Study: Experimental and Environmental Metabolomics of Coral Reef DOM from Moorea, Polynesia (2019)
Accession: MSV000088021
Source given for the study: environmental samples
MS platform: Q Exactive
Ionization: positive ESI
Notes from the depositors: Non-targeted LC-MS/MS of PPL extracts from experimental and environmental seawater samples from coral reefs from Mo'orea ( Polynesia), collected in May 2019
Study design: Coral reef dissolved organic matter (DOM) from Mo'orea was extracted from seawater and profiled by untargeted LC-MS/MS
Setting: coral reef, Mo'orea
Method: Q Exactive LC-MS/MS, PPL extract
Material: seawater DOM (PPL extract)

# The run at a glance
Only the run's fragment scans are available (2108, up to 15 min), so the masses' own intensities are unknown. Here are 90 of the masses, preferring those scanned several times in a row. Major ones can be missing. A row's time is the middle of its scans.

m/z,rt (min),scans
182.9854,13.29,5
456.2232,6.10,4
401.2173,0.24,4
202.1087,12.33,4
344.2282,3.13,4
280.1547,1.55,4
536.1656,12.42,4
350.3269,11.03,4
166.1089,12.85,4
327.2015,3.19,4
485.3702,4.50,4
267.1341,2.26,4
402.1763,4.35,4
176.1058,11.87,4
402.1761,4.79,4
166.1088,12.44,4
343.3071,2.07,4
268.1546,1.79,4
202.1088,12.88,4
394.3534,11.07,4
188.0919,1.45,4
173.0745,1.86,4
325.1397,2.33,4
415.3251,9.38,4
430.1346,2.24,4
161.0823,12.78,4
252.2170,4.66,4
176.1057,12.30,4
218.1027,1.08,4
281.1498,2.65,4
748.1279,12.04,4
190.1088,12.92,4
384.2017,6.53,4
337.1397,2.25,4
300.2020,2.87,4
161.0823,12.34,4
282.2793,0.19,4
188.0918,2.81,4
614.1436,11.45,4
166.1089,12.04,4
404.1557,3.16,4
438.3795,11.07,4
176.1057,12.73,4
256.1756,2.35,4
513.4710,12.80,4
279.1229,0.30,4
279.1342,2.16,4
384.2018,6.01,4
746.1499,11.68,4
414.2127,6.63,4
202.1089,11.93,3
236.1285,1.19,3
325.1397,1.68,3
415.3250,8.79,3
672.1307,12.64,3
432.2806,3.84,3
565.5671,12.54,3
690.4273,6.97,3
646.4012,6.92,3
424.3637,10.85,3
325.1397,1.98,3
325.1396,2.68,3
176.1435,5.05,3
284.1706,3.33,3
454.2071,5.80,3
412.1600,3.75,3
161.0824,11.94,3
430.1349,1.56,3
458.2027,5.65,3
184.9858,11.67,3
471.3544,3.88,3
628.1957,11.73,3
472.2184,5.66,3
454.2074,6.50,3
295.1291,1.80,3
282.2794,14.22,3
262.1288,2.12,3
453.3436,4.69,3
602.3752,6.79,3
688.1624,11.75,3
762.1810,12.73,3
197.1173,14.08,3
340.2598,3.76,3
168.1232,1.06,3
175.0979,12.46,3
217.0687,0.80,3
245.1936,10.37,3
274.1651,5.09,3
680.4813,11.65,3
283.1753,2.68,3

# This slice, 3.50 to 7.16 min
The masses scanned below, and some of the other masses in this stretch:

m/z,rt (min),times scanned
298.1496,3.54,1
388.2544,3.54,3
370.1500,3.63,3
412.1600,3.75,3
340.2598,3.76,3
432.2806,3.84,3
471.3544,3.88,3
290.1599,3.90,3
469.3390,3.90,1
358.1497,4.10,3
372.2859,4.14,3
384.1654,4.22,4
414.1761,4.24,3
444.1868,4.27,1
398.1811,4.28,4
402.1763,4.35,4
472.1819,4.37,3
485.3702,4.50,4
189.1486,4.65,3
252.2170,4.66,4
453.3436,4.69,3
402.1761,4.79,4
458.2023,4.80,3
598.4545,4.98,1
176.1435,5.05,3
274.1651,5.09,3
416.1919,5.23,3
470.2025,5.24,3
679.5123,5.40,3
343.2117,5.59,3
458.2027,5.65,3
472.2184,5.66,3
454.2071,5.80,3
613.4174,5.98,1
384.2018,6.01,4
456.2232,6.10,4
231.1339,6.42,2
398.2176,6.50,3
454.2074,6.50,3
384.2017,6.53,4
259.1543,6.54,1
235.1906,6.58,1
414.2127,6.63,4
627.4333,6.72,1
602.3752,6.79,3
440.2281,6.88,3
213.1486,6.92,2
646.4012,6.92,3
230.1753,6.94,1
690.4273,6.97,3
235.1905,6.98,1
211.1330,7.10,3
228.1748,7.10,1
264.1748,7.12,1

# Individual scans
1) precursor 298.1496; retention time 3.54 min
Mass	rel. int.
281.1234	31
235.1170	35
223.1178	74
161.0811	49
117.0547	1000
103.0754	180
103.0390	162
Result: The ion is C11H24NO8+. Class: Carboxylic acids and derivatives.
Peak assignments:
  103.0390 C4H7O3+
  103.0754 C5H11O2+
  117.0547 C5H9O3+
  161.0811 C7H13O4+
  223.1178 C9H19O6+

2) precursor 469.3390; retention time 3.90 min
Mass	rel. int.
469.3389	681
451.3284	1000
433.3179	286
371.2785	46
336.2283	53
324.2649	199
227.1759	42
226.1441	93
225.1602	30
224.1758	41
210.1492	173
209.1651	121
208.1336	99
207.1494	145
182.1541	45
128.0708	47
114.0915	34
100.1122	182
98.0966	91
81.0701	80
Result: Likely formula C24H44N4O5 ([M+H]+, ion C24H45N4O5+). Class: Lactams.
Peak assignments:
  81.0701 C6H9+
  98.0966 C6H12N+
  100.1122 C6H14N+
  128.0708 C6H10NO2+
  182.1541 C11H20NO+
  207.1494 C12H19N2O+
  208.1336 C12H18NO2+
  209.1651 C12H21N2O+
  210.1492 C12H20NO2+
  224.1758 C12H22N3O+
  226.1441 C12H20NO3+
  227.1759 C12H23N2O2+
  324.2649 C18H34N3O2+
  336.2283 C18H30N3O3+
  433.3179 C24H41N4O3+
  451.3284 C24H43N4O4+
  469.3389 C24H45N4O5+ (precursor)

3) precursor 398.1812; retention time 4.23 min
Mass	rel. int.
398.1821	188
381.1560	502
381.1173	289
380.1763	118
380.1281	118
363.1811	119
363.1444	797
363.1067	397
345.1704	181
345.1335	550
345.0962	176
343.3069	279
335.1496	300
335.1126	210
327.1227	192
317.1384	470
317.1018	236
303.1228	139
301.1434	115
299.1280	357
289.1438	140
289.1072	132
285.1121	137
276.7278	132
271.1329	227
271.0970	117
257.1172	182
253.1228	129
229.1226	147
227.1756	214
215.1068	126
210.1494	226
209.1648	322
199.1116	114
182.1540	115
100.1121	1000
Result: The ion is C19H28NO8+.
Peak assignments:
  182.1540 C11H20NO+
  199.1116 C14H15O+
  210.1494 C12H20NO2+
  215.1068 C14H15O2+
  229.1226 C15H17O2+
  253.1228 C17H17O2+
  257.1172 C16H17O3+
  271.0970 C16H15O4+
  271.1329 C17H19O3+
  285.1121 C17H17O4+
  289.1072 C16H17O5+
  289.1438 C17H21O4+
  299.1280 C18H19O4+
  301.1434 C18H21O4+
  303.1228 C17H19O5+
  317.1018 C17H17O6+
  317.1384 C18H21O5+
  327.1227 C19H19O5+
  335.1126 C17H19O7+
  335.1496 C18H23O6+
  345.1335 C19H21O6+
  363.1444 C19H23O7+
  381.1560 C19H25O8+
  398.1821 C19H28NO8+ (precursor)

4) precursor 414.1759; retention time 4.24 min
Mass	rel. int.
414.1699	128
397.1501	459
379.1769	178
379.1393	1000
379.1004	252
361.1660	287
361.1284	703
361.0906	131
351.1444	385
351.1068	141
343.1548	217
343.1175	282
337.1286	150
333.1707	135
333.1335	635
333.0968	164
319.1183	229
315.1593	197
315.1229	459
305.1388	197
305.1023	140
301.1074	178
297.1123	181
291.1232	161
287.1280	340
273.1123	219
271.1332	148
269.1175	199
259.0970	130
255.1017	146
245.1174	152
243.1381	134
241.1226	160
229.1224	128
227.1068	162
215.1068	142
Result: Likely formula C19H24O9 ([M+NH4]+, ion C19H28NO9+).
Peak assignments:
  215.1068 C14H15O2+
  227.1068 C15H15O2+
  229.1224 C15H17O2+
  241.1226 C16H17O2+
  243.1381 C16H19O2+
  245.1174 C15H17O3+
  255.1017 C16H15O3+
  269.1175 C17H17O3+
  271.1332 C17H19O3+
  273.1123 C16H17O4+
  287.1280 C17H19O4+
  291.1232 C16H19O5+
  297.1123 C18H17O4+
  301.1074 C17H17O5+
  305.1023 C16H17O6+
  305.1388 C17H21O5+
  315.1229 C18H19O5+
  319.1183 C17H19O6+
  333.0968 C17H17O7+
  333.1335 C18H21O6+
  337.1286 C17H21O7+
  343.1175 C19H19O6+
  351.1068 C17H19O8+
  351.1444 C18H23O7+
  361.1284 C19H21O7+
  379.1393 C19H23O8+
  397.1501 C19H25O9+

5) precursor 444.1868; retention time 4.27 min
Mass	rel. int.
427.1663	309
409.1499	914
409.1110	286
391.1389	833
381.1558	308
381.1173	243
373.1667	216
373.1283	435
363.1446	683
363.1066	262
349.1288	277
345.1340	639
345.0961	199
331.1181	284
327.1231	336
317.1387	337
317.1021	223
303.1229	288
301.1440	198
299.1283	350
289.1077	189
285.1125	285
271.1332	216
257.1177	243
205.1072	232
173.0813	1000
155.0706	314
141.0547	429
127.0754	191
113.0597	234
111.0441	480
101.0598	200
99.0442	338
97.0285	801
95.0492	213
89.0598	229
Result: Likely formula C20H26O10 ([M+NH4]+, ion C20H30NO10+).
Peak assignments:
  89.0598 C4H9O2+
  95.0492 C6H7O+
  97.0285 C5H5O2+
  99.0442 C5H7O2+
  101.0598 C5H9O2+
  111.0441 C6H7O2+
  113.0597 C6H9O2+
  127.0754 C7H11O2+
  141.0547 C7H9O3+
  155.0706 C8H11O3+
  173.0813 C8H13O4+
  205.1072 C9H17O5+
  271.1332 C17H19O3+
  285.1125 C17H17O4+
  299.1283 C18H19O4+
  301.1440 C18H21O4+
  303.1229 C17H19O5+
  317.1021 C17H17O6+
  317.1387 C18H21O5+
  327.1231 C19H19O5+
  331.1181 C18H19O6+
  345.0961 C18H17O7+
  345.1340 C19H21O6+
  349.1288 C18H21O7+
  363.1066 C18H19O8+
  363.1446 C19H23O7+
  373.1283 C20H21O7+
  381.1173 C18H21O9+
  381.1558 C19H25O8+
  391.1389 C20H23O8+
  409.1499 C20H25O9+

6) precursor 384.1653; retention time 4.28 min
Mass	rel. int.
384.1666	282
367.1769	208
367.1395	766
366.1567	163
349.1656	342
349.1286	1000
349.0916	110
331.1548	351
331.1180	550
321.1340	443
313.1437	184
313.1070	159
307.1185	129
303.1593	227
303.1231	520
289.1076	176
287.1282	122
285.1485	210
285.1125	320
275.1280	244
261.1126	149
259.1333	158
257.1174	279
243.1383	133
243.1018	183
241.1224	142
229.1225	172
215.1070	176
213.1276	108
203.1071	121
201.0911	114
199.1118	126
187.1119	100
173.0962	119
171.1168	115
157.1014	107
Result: Likely formula C18H22O8 ([M+NH4]+, ion C18H26NO8+).
Peak assignments:
  157.1014 C12H13+
  171.1168 C13H15+
  173.0962 C12H13O+
  187.1119 C13H15O+
  199.1118 C14H15O+
  201.0911 C13H13O2+
  203.1071 C13H15O2+
  213.1276 C15H17O+
  215.1070 C14H15O2+
  229.1225 C15H17O2+
  241.1224 C16H17O2+
  243.1018 C15H15O3+
  243.1383 C16H19O2+
  257.1174 C16H17O3+
  259.1333 C16H19O3+
  261.1126 C15H17O4+
  275.1280 C16H19O4+
  285.1125 C17H17O4+
  287.1282 C17H19O4+
  289.1076 C16H17O5+
  303.1231 C17H19O5+
  307.1185 C16H19O6+
  313.1070 C18H17O5+
  321.1340 C17H21O6+
  331.1180 C18H19O6+
  349.1286 C18H21O7+
  366.1567 C18H24NO7+
  367.1395 C18H23O8+
  384.1666 C18H26NO8+ (precursor)

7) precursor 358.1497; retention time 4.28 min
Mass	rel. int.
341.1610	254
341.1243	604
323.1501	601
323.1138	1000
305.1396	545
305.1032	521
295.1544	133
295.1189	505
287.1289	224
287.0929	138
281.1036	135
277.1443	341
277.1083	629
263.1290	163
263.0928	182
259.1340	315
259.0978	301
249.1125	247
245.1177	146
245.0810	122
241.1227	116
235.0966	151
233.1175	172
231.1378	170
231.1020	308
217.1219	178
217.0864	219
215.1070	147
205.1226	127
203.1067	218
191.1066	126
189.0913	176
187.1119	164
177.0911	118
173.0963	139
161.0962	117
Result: Likely formula C16H20O8 ([M+NH4]+, ion C16H24NO8+).
Peak assignments:
  161.0962 C11H13O+
  173.0963 C12H13O+
  177.0911 C11H13O2+
  187.1119 C13H15O+
  189.0913 C12H13O2+
  191.1066 C12H15O2+
  203.1067 C13H15O2+
  205.1226 C13H17O2+
  215.1070 C14H15O2+
  217.0864 C13H13O3+
  217.1219 C14H17O2+
  231.1020 C14H15O3+
  231.1378 C15H19O2+
  233.1175 C14H17O3+
  235.0966 C13H15O4+
  245.0810 C14H13O4+
  245.1177 C15H17O3+
  249.1125 C14H17O4+
  259.0978 C15H15O4+
  263.0928 C14H15O5+
  263.1290 C15H19O4+
  277.1083 C15H17O5+
  281.1036 C14H17O6+
  287.0929 C16H15O5+
  295.1189 C15H19O6+
  305.1032 C16H17O6+
  323.1138 C16H19O7+
  341.1243 C16H21O8+

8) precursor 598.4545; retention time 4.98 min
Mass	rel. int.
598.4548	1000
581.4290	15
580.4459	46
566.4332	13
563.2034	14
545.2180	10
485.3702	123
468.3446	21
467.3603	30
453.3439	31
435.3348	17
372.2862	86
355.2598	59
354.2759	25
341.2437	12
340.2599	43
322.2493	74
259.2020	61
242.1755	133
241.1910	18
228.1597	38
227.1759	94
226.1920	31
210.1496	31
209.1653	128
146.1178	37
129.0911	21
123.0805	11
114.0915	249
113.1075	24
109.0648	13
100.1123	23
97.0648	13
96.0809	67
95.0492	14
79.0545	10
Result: Likely formula C31H59N5O6 ([M+H]+, ion C31H60N5O6+).
Peak assignments:
  95.0492 C6H7O+
  96.0809 C6H10N+
  97.0648 C6H9O+
  100.1123 C6H14N+
  109.0648 C7H9O+
  113.1075 C6H13N2+
  114.0915 C6H12NO+
  123.0805 C8H11O+
  129.0911 C7H13O2+
  146.1178 C7H16NO2+
  209.1653 C12H21N2O+
  210.1496 C12H20NO2+
  226.1920 C12H24N3O+
  227.1759 C12H23N2O2+
  228.1597 C12H22NO3+
  241.1910 C13H25N2O2+
  242.1755 C13H24NO3+
  259.2020 C13H27N2O3+
  322.2493 C18H32N3O2+
  340.2599 C18H34N3O3+
  341.2437 C18H33N2O4+
  354.2759 C19H36N3O3+
  355.2598 C19H35N2O4+
  372.2862 C19H38N3O4+
  453.3439 C24H45N4O4+
  467.3603 C25H47N4O4+
  468.3446 C25H46N3O5+
  485.3702 C25H49N4O5+
  580.4459 C31H58N5O5+
  581.4290 C31H57N4O6+
  598.4548 C31H60N5O6+ (precursor)
Candidates for C31H59N5O6 [M+H]+, with the chance of each:
  COC(=O)CCCCCNC(=O)CCCCCNC(=O)CCCCCNC(=O)CCCCCNC(=O)CCCCCN (in silico), p=18%
  other, p=82%

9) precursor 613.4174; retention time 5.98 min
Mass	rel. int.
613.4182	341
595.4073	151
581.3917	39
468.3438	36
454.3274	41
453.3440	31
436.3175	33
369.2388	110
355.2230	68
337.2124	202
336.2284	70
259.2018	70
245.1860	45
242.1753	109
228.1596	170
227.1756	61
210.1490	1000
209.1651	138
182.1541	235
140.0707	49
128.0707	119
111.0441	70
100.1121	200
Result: Likely formula C31H56N4O8 ([M+H]+, ion C31H57N4O8+). Class: Fatty Acyls.
Peak assignments:
  100.1121 C6H14N+
  111.0441 C6H7O2+
  128.0707 C6H10NO2+
  140.0707 C7H10NO2+
  182.1541 C11H20NO+
  209.1651 C12H21N2O+
  210.1490 C12H20NO2+
  227.1756 C12H23N2O2+
  228.1596 C12H22NO3+
  242.1753 C13H24NO3+
  245.1860 C12H25N2O3+
  259.2018 C13H27N2O3+
  336.2284 C18H30N3O3+
  337.2124 C18H29N2O4+
  355.2230 C18H31N2O5+
  369.2388 C19H33N2O5+
  454.3274 C24H44N3O5+
  595.4073 C31H55N4O7+
  613.4182 C31H57N4O8+ (precursor)

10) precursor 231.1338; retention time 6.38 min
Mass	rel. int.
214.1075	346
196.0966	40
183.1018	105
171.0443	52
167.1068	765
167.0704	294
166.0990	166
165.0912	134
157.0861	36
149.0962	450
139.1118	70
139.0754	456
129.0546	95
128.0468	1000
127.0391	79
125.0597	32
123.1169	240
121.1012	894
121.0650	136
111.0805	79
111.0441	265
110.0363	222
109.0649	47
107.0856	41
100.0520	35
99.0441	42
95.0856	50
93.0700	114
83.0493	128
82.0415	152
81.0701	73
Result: Likely formula C10H15NO4 ([M+NH4]+, ion C10H19N2O4+).
Peak assignments:
  81.0701 C6H9+
  83.0493 C5H7O+
  93.0700 C7H9+
  95.0856 C7H11+
  99.0441 C5H7O2+
  107.0856 C8H11+
  109.0649 C7H9O+
  110.0363 C6H6O2+•
  111.0441 C6H7O2+
  111.0805 C7H11O+
  121.0650 C8H9O+
  121.1012 C9H13+
  123.1169 C9H15+
  127.0391 C6H7O3+
  129.0546 C6H9O3+
  139.0754 C8H11O2+
  139.1118 C9H15O+
  167.0704 C9H11O3+
  214.1075 C10H16NO4+

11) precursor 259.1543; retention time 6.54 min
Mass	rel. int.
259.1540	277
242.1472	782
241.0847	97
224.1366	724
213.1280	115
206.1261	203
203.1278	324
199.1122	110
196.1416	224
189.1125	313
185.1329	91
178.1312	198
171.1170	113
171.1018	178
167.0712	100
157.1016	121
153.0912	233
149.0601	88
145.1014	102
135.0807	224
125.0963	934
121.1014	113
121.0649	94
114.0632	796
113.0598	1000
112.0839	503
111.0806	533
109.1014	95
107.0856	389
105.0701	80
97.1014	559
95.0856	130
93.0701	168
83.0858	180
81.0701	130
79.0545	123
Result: Likely formula C13H22O5 ([M+H]+, ion C13H23O5+).
Peak assignments:
  79.0545 C6H7+
  81.0701 C6H9+
  83.0858 C6H11+
  93.0701 C7H9+
  95.0856 C7H11+
  97.1014 C7H13+
  105.0701 C8H9+
  107.0856 C8H11+
  109.1014 C8H13+
  111.0806 C7H11O+
  113.0598 C6H9O2+
  121.0649 C8H9O+
  121.1014 C9H13+
  125.0963 C8H13O+
  135.0807 C9H11O+
  145.1014 C11H13+
  153.0912 C9H13O2+
  157.1016 C12H13+
  171.1018 C9H15O3+
  189.1125 C9H17O4+
  203.1278 C10H19O4+
  259.1540 C13H23O5+ (precursor)
Candidates for C13H22O5 [M+H]+, with the chance of each:
  O=C(O)CCCCCCCC(=O)OCC=CCO (in silico), p=7%
  10-(oxiran-2-ylmethoxy)-10-oxodecanoic acid, O=C(O)CCCCCCCCC(=O)OCC1CO1, p=5%
  other, p=88%

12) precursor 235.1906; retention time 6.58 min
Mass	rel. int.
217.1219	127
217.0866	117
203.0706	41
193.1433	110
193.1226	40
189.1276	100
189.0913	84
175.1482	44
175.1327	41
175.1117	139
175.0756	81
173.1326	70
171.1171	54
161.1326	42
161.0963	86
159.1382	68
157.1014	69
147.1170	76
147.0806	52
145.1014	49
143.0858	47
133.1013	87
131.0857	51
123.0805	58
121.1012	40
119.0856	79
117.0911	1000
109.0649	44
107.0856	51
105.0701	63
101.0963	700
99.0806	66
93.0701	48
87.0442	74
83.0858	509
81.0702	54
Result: Likely formula C12H26O4 ([M+H]+, ion C12H27O4+).
Peak assignments:
  81.0702 C6H9+
  83.0858 C6H11+
  87.0442 C4H7O2+
  93.0701 C7H9+
  99.0806 C6H11O+
  101.0963 C6H13O+
  105.0701 C8H9+
  107.0856 C8H11+
  109.0649 C7H9O+
  117.0911 C6H13O2+
  119.0856 C9H11+
  123.0805 C8H11O+
  133.1013 C10H13+
  147.1170 C11H15+
  159.1382 C9H19O2+
  175.1327 C9H19O3+
  193.1433 C9H21O4+

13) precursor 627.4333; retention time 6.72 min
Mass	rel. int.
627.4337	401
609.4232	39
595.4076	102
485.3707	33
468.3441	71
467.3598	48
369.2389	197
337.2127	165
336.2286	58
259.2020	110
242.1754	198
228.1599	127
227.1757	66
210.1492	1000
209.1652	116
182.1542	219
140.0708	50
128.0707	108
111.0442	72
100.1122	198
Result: Likely formula C32H58N4O8 ([M+H]+, ion C32H59N4O8+). Class: Fatty Acyls.
Peak assignments:
  100.1122 C6H14N+
  111.0442 C6H7O2+
  128.0707 C6H10NO2+
  140.0708 C7H10NO2+
  182.1542 C11H20NO+
  209.1652 C12H21N2O+
  210.1492 C12H20NO2+
  227.1757 C12H23N2O2+
  228.1599 C12H22NO3+
  242.1754 C13H24NO3+
  259.2020 C13H27N2O3+
  336.2286 C18H30N3O3+
  337.2127 C18H29N2O4+
  369.2389 C19H33N2O5+
  468.3441 C25H46N3O5+
  595.4076 C31H55N4O7+
  627.4337 C32H59N4O8+ (precursor)

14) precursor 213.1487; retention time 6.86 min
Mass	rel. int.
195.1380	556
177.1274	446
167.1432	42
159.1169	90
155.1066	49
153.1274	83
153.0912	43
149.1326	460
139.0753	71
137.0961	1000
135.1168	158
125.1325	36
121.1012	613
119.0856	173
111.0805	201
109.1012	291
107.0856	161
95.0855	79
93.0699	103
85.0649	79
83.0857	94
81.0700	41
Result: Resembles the [M+H]+ spectrum of Loliolide (CC1(C)CC(O)CC2(C)OC(=O)C=C12, m/z 197.1172); the precursor differs by +CH4. 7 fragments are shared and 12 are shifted. Ion C12H21O3+, neutral C12H20O3. Treat the relationship as a lead only.
Peak assignments:
  81.0700 C6H9+
  93.0699 C7H9+
  95.0855 C7H11+
  107.0856 C8H11+
  109.1012 C8H13+
  111.0805 C7H11O+
  119.0856 C9H11+
  121.1012 C9H13+
  125.1325 C9H17+
  135.1168 C10H15+
  137.0961 C9H13O+
  139.0753 C8H11O2+
  149.1326 C11H17+
  153.0912 C9H13O2+
  153.1274 C10H17O+
  159.1169 C12H15+
  167.1432 C11H19O+
  177.1274 C12H17O+
  195.1380 C12H19O2+

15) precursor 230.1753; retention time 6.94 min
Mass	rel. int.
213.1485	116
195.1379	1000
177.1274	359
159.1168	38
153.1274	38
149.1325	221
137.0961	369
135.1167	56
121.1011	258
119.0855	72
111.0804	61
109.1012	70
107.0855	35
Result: Appears at about the same time as scan 14, and together they fit one molecule, C12H20O3, as [M+H]+ there and [M+NH4]+ here. That would make the ion C12H24NO3+.
Peak assignments:
  107.0855 C8H11+
  109.1012 C8H13+
  111.0804 C7H11O+
  119.0855 C9H11+
  121.1011 C9H13+
  135.1167 C10H15+
  137.0961 C9H13O+
  149.1325 C11H17+
  153.1274 C10H17O+
  177.1274 C12H17O+
  195.1379 C12H19O2+
  213.1485 C12H21O3+

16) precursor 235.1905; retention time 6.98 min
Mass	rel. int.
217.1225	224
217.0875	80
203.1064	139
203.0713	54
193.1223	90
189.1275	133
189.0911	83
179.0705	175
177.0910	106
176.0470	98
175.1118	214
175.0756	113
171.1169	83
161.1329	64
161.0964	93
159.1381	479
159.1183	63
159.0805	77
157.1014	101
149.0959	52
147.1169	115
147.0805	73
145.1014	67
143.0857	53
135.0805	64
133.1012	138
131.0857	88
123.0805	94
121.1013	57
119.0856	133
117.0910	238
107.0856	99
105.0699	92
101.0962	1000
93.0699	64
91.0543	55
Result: Likely formula C12H26O4 ([M+H]+, ion C12H27O4+). Class: Organooxygen compounds.
Peak assignments:
  91.0543 C7H7+
  93.0699 C7H9+
  101.0962 C6H13O+
  105.0699 C8H9+
  107.0856 C8H11+
  117.0910 C6H13O2+
  119.0856 C9H11+
  121.1013 C9H13+
  123.0805 C8H11O+
  133.1012 C10H13+
  147.1169 C11H15+
  159.1381 C9H19O2+

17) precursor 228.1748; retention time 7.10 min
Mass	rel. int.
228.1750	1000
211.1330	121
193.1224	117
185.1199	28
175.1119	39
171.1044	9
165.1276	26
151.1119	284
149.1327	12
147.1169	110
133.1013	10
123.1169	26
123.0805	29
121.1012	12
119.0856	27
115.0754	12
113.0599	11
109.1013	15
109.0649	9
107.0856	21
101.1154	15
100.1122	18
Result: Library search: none. Formula: undetermined. Small ions: 147.1169 C11H15+, 123.1169 C9H15+, 119.0856 C9H11+, 109.1013 C8H13+, 107.0856 C8H11+.

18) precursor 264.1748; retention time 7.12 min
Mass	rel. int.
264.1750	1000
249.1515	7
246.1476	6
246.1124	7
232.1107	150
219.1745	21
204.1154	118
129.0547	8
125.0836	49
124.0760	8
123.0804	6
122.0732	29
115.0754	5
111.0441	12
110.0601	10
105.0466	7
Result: The ion is C19H22N+. This scan alone may not settle the call.

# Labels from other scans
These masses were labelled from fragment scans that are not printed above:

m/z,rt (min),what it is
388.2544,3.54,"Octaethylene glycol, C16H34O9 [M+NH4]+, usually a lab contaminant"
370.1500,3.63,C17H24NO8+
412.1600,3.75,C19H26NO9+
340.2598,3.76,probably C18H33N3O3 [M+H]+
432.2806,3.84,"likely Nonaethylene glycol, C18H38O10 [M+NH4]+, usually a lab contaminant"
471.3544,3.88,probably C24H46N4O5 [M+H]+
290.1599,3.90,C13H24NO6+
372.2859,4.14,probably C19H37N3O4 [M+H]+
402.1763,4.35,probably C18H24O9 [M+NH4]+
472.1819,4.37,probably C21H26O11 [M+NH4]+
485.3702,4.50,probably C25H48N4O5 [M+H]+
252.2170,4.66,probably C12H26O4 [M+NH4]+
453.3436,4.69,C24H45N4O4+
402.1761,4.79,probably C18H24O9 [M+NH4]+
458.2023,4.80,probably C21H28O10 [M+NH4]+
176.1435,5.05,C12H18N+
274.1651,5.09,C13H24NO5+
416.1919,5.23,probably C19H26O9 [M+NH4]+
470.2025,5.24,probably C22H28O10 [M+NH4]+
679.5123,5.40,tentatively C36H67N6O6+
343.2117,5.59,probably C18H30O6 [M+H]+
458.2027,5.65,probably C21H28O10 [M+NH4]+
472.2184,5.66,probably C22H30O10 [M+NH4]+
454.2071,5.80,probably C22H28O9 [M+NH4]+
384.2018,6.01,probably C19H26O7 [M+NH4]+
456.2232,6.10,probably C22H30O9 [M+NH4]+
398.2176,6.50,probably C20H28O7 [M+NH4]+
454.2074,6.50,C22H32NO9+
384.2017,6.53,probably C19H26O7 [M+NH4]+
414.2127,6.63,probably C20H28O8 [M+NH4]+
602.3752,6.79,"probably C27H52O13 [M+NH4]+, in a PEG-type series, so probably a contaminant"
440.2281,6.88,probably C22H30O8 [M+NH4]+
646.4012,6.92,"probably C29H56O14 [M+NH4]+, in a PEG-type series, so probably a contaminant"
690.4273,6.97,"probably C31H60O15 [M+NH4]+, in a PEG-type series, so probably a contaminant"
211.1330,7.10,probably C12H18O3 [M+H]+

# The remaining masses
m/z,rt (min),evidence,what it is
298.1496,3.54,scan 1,C11H24NO8+
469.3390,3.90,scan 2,probably C24H44N4O5 [M+H]+
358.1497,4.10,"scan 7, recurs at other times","probably C16H20O8 [M+NH4]+ (perhaps background, or a peak's tail)"
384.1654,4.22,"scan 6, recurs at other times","probably C18H22O8 [M+NH4]+ (perhaps background, or a peak's tail)"
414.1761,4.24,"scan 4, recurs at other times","probably C19H24O9 [M+NH4]+ (perhaps background, or a peak's tail)"
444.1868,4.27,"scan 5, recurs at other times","probably C20H26O10 [M+NH4]+ (perhaps background, or a peak's tail)"
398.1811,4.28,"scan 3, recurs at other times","C19H28NO8+ (perhaps background, or a peak's tail)"
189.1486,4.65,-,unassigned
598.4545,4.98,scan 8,probably C31H59N5O6 [M+H]+
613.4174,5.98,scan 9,probably C31H56N4O8 [M+H]+
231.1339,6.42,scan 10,probably C10H15NO4 [M+NH4]+
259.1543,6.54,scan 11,probably C13H22O5 [M+H]+
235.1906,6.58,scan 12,probably C12H26O4 [M+H]+
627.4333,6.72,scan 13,probably C32H58N4O8 [M+H]+
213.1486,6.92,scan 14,probably C12H20O3 [M+H]+
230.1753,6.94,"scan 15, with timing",probably [M+NH4]+ of the molecule that gives 213.1486 (C12H20O3)
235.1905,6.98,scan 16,probably C12H26O4 [M+H]+
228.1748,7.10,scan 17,unassigned
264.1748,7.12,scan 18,probably C19H22N+

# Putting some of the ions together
- At 6.92 min, 2 masses probably come from one molecule, C12H20O3: 213.1486 [M+H]+ and 230.1753 [M+NH4]+.